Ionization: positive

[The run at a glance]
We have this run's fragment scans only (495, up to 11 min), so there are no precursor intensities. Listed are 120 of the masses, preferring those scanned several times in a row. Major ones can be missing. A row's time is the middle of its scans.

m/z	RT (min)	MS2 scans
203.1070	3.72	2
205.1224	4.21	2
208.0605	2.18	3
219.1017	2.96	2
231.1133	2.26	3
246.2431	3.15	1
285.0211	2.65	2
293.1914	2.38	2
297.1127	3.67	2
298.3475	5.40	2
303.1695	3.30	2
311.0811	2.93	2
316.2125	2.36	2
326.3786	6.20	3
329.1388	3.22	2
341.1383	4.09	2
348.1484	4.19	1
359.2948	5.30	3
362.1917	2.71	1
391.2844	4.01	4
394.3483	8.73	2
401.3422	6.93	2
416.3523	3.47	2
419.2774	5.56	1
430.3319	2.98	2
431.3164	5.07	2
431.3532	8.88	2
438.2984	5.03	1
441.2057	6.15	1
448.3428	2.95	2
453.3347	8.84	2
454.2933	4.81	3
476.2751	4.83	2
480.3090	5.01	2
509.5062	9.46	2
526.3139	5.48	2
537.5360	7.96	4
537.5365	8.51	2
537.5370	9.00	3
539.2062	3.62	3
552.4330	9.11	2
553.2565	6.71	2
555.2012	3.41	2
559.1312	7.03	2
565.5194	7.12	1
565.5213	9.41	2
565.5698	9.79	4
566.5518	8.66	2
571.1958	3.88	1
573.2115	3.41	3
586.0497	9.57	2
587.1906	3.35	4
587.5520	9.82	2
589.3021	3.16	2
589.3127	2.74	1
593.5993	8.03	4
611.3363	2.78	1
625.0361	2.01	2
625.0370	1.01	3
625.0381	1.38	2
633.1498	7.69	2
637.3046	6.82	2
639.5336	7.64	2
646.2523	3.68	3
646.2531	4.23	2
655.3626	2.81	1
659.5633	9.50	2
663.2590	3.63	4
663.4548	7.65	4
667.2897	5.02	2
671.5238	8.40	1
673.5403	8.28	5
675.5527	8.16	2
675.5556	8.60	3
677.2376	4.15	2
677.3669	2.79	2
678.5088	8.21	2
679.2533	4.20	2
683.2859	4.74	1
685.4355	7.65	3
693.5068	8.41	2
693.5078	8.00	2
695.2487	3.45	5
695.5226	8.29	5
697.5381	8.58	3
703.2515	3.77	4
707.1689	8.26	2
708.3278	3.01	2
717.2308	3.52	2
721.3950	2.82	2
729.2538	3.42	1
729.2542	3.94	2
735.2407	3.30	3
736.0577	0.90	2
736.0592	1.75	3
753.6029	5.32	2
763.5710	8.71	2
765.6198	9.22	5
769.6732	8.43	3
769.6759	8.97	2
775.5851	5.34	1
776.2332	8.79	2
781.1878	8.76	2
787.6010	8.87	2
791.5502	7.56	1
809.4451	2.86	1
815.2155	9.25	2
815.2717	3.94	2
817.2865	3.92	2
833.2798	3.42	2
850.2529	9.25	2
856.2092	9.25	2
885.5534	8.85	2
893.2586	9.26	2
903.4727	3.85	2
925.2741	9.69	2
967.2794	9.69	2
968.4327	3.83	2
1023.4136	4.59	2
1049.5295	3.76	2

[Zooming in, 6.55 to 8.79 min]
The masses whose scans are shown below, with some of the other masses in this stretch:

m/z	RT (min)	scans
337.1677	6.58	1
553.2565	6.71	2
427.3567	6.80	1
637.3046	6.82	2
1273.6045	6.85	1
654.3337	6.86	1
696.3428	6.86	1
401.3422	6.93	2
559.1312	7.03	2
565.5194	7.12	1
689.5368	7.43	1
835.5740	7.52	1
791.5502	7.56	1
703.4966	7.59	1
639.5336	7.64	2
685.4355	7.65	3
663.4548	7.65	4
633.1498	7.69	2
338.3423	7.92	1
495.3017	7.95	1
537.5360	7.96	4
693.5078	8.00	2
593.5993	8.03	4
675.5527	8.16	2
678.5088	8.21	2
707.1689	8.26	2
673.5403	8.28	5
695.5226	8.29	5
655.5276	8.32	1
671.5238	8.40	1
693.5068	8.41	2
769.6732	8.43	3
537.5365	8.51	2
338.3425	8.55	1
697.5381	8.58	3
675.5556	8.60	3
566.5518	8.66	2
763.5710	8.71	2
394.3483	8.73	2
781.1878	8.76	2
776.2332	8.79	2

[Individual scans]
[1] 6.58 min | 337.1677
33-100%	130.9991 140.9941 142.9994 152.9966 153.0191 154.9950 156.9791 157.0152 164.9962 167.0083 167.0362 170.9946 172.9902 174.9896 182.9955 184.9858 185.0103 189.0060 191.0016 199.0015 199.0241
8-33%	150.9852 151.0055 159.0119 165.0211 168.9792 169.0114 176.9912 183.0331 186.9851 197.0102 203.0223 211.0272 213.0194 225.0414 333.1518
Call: Reads as metal adduct ion.

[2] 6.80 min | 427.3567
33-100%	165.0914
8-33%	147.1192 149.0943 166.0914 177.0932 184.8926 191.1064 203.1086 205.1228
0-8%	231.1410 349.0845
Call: Ion C29H47O2+, likely [M+H]+ of C29H46O2; structure open. Likely class: Prenol lipids. A better scan would help confirm this.
Peak formulas, by exact mass:
- 205.1228 C13H17O2+
- 191.1064 C12H15O2+
- 165.0914 C10H13O2+
Structure candidates for C29H46O2 [M+H]+, most likely first:
- CC(C)=CCCC(C)=CCCC(C)CCCC1(C)CCc2c(C)c(O)c(C)c(C)c2O1 0.12
- none of these 0.88

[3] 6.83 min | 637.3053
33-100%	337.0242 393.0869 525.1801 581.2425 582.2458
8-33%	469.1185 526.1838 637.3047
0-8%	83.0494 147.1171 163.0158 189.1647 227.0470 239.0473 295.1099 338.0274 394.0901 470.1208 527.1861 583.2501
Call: Best ion formula, uncertain: C33H51O8P2+.
Peak formulas, by exact mass:
- 637.3047 C33H51O8P2+ (precursor)
- 581.2425 C29H43O8P2+ (C4H8 lost)
- 525.1801 C25H35O8P2+ (C8H16 lost)
- 469.1185 C21H27O8P2+ (C12H24 lost)
- 393.0869 C15H23O8P2+
- 337.0242 C11H15O8P2+
- 239.0473 C11H12O4P+
- 147.1171 C11H15+
Structure candidates for C33H50O8P2 [M+H]+, most likely first:
- CC(C)(C)c1ccc(OP2(=O)OCC3(CO2)COP(=O)(Oc2ccc(C(C)(C)C)cc2C(C)(C)C)OC3)c(C(C)(C)C)c1 0.47
- none of these 0.53

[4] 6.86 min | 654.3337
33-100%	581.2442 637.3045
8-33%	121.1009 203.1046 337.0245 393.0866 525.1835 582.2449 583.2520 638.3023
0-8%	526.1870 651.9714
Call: Best ion formula, uncertain: C33H54NO8P2+. The call may need more than this one scan.
Peak formulas, by exact mass:
- 638.3023 C32H50NO8P2+ (CH4 lost)
- 637.3045 C33H51O8P2+ (NH3 lost)
- 581.2442 C29H43O8P2+ (C4H11N lost)
- 393.0866 C15H23O8P2+
- 337.0245 C11H15O8P2+
- 121.1009 C9H13+

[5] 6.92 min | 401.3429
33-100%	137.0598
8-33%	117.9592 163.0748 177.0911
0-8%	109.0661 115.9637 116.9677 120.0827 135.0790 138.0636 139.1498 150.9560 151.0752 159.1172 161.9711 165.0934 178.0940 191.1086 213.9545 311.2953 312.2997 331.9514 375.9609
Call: Best ion formula, uncertain: C27H45O2+. A better scan would help confirm this.
Peak formulas, by exact mass:
- 311.2953 C20H39O2+ (C7H6 lost)
- 177.0911 C11H13O2+
- 163.0748 C10H11O2+
- 151.0752 C9H11O2+
- 137.0598 C8H9O2+
Structure candidates for C27H44O2 [M+H]+, most likely first:
- 2,8-dimethyl-2-(4,8,12-trimethyltridecyl)chromen-6-ol, Cc1cc(O)cc2c1OC(C)(CCCC(C)CCCC(C)CCCC(C)C)C=C2 0.12
- CC(=CCCC(C)CCCC1(C)CCc2cc(O)cc(C)c2O1)CCCC(C)C 0.05
- CC(C)=CCCC(C)CCCC(C)CCCC1(C)CCc2cc(O)cc(C)c2O1 0.04
- CC(=CCCC1(C)CCc2cc(O)cc(C)c2O1)CCCC(C)CCCC(C)C 0.03
- none of these 0.76

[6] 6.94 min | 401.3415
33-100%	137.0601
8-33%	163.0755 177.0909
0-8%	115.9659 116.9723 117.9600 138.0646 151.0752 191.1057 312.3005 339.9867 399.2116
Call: The ion is C27H45O2+.
Peak formulas, by exact mass:
- 177.0909 C11H13O2+
- 163.0755 C10H11O2+
- 151.0752 C9H11O2+
- 137.0601 C8H9O2+

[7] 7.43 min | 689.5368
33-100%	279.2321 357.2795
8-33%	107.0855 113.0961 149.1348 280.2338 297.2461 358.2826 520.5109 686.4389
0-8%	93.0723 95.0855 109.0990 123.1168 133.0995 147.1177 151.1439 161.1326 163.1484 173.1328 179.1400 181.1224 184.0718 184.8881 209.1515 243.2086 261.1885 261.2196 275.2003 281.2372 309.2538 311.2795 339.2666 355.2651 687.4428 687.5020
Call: Fragments with one fitting formula: 163.1484 C12H19+, 123.1168 C9H15+, 113.0961 C7H13O+, 107.0855 C8H11+, 95.0855 C7H11+.

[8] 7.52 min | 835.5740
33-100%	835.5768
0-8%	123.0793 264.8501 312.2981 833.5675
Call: Best ion formula, uncertain: C42H84NaO14+. This ion alone may not settle the call.

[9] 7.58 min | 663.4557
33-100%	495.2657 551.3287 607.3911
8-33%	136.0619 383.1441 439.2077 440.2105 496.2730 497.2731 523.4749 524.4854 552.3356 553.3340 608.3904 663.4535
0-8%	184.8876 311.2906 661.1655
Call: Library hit: Tris(2,4-di-tert-butylphenyl)phosphate; C42H63O4P; [M+H]+; CC(C)(C)c1ccc(OP(=O)(Oc2ccc(C(C)(C)C)cc2C(C)(C)C)Oc2ccc(C(C)(C)C)cc2C(C)(C)C)c(C(C)(C)C)c1.
Peak formulas, by exact mass:
- 663.4535 C42H64O4P+ (precursor)
- 607.3911 C38H56O4P+ (C4H8 lost)
- 552.3356 C34H49O4P+•
- 551.3287 C34H48O4P+ (C8H16 lost)
- 496.2730 C30H41O4P+•
- 495.2657 C30H40O4P+ (C12H24 lost)
- 440.2105 C26H33O4P+•

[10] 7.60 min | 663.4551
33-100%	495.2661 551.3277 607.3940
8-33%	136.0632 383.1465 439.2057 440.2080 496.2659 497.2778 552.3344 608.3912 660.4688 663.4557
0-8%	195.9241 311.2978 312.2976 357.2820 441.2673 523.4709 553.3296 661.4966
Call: C42H63O4P, seen as [M+H]+. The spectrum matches Tris(2,4-di-tert-butylphenyl)phosphate, CC(C)(C)c1ccc(OP(=O)(Oc2ccc(C(C)(C)C)cc2C(C)(C)C)Oc2ccc(C(C)(C)C)cc2C(C)(C)C)c(C(C)(C)C)c1 (MSI level 2).
Peak formulas, by exact mass:
- 663.4557 C42H64O4P+ (precursor)
- 607.3940 C38H56O4P+ (C4H8 lost)
- 551.3277 C34H48O4P+ (C8H16 lost)
- 495.2661 C30H40O4P+ (C12H24 lost)

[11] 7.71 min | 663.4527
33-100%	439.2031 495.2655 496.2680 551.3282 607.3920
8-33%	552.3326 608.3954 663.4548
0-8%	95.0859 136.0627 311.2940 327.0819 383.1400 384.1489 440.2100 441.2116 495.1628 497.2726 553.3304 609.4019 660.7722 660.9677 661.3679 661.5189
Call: Level 2: Tris(2,4-di-tert-butylphenyl)phosphate | C42H63O4P | [M+H]+ | CC(C)(C)c1ccc(OP(=O)(Oc2ccc(C(C)(C)C)cc2C(C)(C)C)Oc2ccc(C(C)(C)C)cc2C(C)(C)C)c(C(C)(C)C)c1.
Peak formulas, by exact mass:
- 663.4548 C42H64O4P+ (precursor)
- 607.3920 C38H56O4P+ (C4H8 lost)
- 551.3282 C34H48O4P+ (C8H16 lost)
- 495.2655 C30H40O4P+ (C12H24 lost)
- 439.2031 C26H32O4P+
- 383.1400 C22H24O4P+

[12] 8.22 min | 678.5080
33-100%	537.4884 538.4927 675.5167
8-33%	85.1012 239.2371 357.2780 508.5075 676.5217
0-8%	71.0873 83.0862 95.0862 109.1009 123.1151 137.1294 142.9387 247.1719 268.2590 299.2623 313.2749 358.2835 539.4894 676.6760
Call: Fragments are those of a phosphatidylethanolamine. Mass fits PE 31:0, C36H72NO8P, as [M+H]+. Sum composition; the individual chains are not resolved.
Peak formulas, by exact mass:
- 537.4884 C34H65O4+ (C2H8NO4P lost)
- 313.2749 C19H37O3+
- 239.2371 C16H31O+
- 109.1009 C8H13+
- 95.0862 C7H11+
- 85.1012 C6H13+
- 83.0862 C6H11+

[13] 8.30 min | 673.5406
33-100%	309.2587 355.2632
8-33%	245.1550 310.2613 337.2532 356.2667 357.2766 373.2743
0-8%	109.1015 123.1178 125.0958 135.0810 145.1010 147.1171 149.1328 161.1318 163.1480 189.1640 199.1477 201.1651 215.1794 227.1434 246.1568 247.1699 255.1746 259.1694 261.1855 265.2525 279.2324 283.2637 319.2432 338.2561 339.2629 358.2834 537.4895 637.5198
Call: Ion C42H73O6+, likely [M+H]+ of C42H72O6; structure open. Likely class: Steroids and steroid derivatives.
Peak formulas, by exact mass:
- 373.2743 C24H37O3+
- 355.2632 C24H35O2+
- 337.2532 C24H33O+
- 319.2432 C24H31+
- 309.2587 C23H33+
- 279.2324 C18H31O2+
- 227.1434 C16H19O+
- 215.1794 C16H23+
- 149.1328 C11H17+
- 145.1010 C11H13+
Structure candidates for C42H72O6 [M+H]+, most likely first:
- CCCCCCC(O)CCCCCCCCCCC(=O)OC1CCC2(C)C(CCC3C2CC(=O)C2(C)C(C(C)CCC(=O)O)CCC32)C1 (in silico) 0.09
- CCCCCCCCC=CCCCCCCCC(=O)OC1CCC2(C)C(C1)CC(O)C1C2CC(O)C2(C)C(C(C)CCC(=O)O)CCC12 0.07
- none of these 0.84

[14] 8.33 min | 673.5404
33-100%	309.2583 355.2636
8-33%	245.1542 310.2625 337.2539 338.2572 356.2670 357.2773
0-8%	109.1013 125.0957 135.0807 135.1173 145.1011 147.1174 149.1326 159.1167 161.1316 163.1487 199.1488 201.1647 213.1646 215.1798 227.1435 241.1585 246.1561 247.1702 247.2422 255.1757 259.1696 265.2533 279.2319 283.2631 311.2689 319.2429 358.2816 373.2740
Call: Ion C42H73O6+, likely [M+H]+ of C42H72O6; structure open.
Peak formulas, by exact mass:
- 373.2740 C24H37O3+
- 355.2636 C24H35O2+
- 337.2539 C24H33O+
- 319.2429 C24H31+
- 309.2583 C23H33+
- 265.2533 C18H33O+
- 245.1542 C16H21O2+
- 227.1435 C16H19O+
- 215.1798 C16H23+
- 149.1326 C11H17+
- 147.1174 C11H15+
- 145.1011 C11H13+
- 125.0957 C8H13O+
Structure candidates for C42H72O6 [M+H]+, most likely first:
- CCCCCCC(O)CCCCCCCCCCC(=O)OC1CCC2(C)C(CCC3C2CC(=O)C2(C)C(C(C)CCC(=O)O)CCC32)C1 (in silico) 0.09
- CCCCCCCCC=CCCCCCCCC(=O)OC1CCC2(C)C(C1)CC(O)C1C2CC(O)C2(C)C(C(C)CCC(=O)O)CCC12 0.07
- none of these 0.84

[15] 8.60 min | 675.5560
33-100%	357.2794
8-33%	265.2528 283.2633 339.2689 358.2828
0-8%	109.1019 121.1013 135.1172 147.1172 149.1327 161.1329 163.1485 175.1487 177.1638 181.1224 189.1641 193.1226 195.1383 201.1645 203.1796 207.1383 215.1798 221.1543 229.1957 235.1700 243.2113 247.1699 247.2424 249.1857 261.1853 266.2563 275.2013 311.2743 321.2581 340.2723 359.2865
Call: The ion is C42H75O6+. Likely class: Steroids and steroid derivatives.
Peak formulas, by exact mass:
- 357.2794 C24H37O2+
- 339.2689 C24H35O+
- 321.2581 C24H33+
- 311.2743 C23H35+
- 283.2633 C18H35O2+
- 275.2013 C18H27O2+
- 265.2528 C18H33O+
- 261.1853 C17H25O2+
- 247.2424 C18H31+
- 247.1699 C16H23O2+
- 221.1543 C14H21O2+
- 215.1798 C16H23+
- 195.1383 C12H19O2+
- 163.1485 C12H19+
- 161.1329 C12H17+
- 149.1327 C11H17+
- 135.1172 C10H15+

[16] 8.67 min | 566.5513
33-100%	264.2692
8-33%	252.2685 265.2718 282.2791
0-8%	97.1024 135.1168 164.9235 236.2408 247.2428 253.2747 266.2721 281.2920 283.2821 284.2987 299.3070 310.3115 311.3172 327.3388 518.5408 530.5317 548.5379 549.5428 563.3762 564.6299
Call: Lipid: Cer 18:1;O2/18:0 (C36H71NO3, [M+H]+).
Peak formulas, by exact mass:
- 310.3115 C20H40NO+
- 282.2791 C18H36NO+
- 264.2692 C18H34N+
- 252.2685 C17H34N+

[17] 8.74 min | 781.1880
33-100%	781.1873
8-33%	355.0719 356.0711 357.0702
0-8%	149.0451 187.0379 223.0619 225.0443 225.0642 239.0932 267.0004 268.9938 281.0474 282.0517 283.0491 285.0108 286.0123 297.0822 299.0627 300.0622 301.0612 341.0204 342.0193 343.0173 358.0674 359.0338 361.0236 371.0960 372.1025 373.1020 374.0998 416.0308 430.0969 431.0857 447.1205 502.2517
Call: Fragments with one fitting formula: 149.0451 C5H9O5+.

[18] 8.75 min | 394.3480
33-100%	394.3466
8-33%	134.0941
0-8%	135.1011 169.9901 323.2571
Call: The ion is C28H44N+. A better scan would help confirm this.

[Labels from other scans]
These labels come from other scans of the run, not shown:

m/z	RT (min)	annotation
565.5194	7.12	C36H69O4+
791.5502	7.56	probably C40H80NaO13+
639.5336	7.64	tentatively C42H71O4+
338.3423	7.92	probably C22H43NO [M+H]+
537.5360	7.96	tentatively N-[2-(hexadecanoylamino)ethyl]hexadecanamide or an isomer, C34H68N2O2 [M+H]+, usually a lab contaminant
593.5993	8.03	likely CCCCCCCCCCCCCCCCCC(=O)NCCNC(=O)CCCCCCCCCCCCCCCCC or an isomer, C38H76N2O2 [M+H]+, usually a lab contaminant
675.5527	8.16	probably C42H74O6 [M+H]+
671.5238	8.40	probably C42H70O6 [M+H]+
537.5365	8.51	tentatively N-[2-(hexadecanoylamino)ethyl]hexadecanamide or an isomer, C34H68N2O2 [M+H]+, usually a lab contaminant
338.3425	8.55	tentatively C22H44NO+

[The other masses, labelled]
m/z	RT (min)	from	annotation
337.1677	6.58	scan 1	probably a metal adduct ion
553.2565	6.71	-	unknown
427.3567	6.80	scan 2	probably C29H46O2 [M+H]+
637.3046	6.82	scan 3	tentatively C33H51O8P2+
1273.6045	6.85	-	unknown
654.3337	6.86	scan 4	tentatively C33H54NO8P2+
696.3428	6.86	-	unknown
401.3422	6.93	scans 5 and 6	tentatively C27H45O2+
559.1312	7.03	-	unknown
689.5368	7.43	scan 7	unknown
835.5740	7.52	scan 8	tentatively C42H84NaO14+
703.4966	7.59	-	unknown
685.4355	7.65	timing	probably [M+Na]+ of the molecule that gives 663.4548 (putatively Tris(2,4-di-tert-butylphenyl)phosphate), usually a lab contaminant
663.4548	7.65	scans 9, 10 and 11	putatively Tris(2,4-di-tert-butylphenyl)phosphate, C42H63O4P [M+H]+, usually a lab contaminant
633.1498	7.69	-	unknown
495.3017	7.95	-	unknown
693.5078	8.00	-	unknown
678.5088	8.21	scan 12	PE 31:0, C36H72NO8P [M+H]+
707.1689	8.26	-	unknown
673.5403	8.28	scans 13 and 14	probably C42H72O6 [M+H]+
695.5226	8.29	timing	probably [M+Na]+ of the molecule that gives 673.5403 (C42H72O6)
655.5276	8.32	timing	probably [M+H-H2O]+ of the molecule that gives 673.5403 (C42H72O6)
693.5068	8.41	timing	probably [M+Na]+ of the molecule that gives 671.5238 (C42H70O6)
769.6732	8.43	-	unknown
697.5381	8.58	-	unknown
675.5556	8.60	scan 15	C42H75O6+
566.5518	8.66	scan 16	Cer 18:1;O2/18:0, C36H71NO3 [M+H]+
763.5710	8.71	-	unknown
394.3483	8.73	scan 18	probably C28H44N+
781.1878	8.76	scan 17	unknown
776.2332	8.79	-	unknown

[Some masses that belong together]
- At 7.65 min, 2 masses probably come from one molecule, putatively Tris(2,4-di-tert-butylphenyl)phosphate (C42H63O4P), usually a lab contaminant: 663.4548 [M+H]+ and 685.4355 [M+Na]+.
- At 8.28 min, 3 masses probably come from one molecule, C42H72O6: 673.5403 [M+H]+, 695.5226 [M+Na]+ and 655.5276 [M+H-H2O]+.
- At 8.40 min, 2 masses probably come from one molecule, C42H70O6: 671.5238 [M+H]+ and 693.5068 [M+Na]+.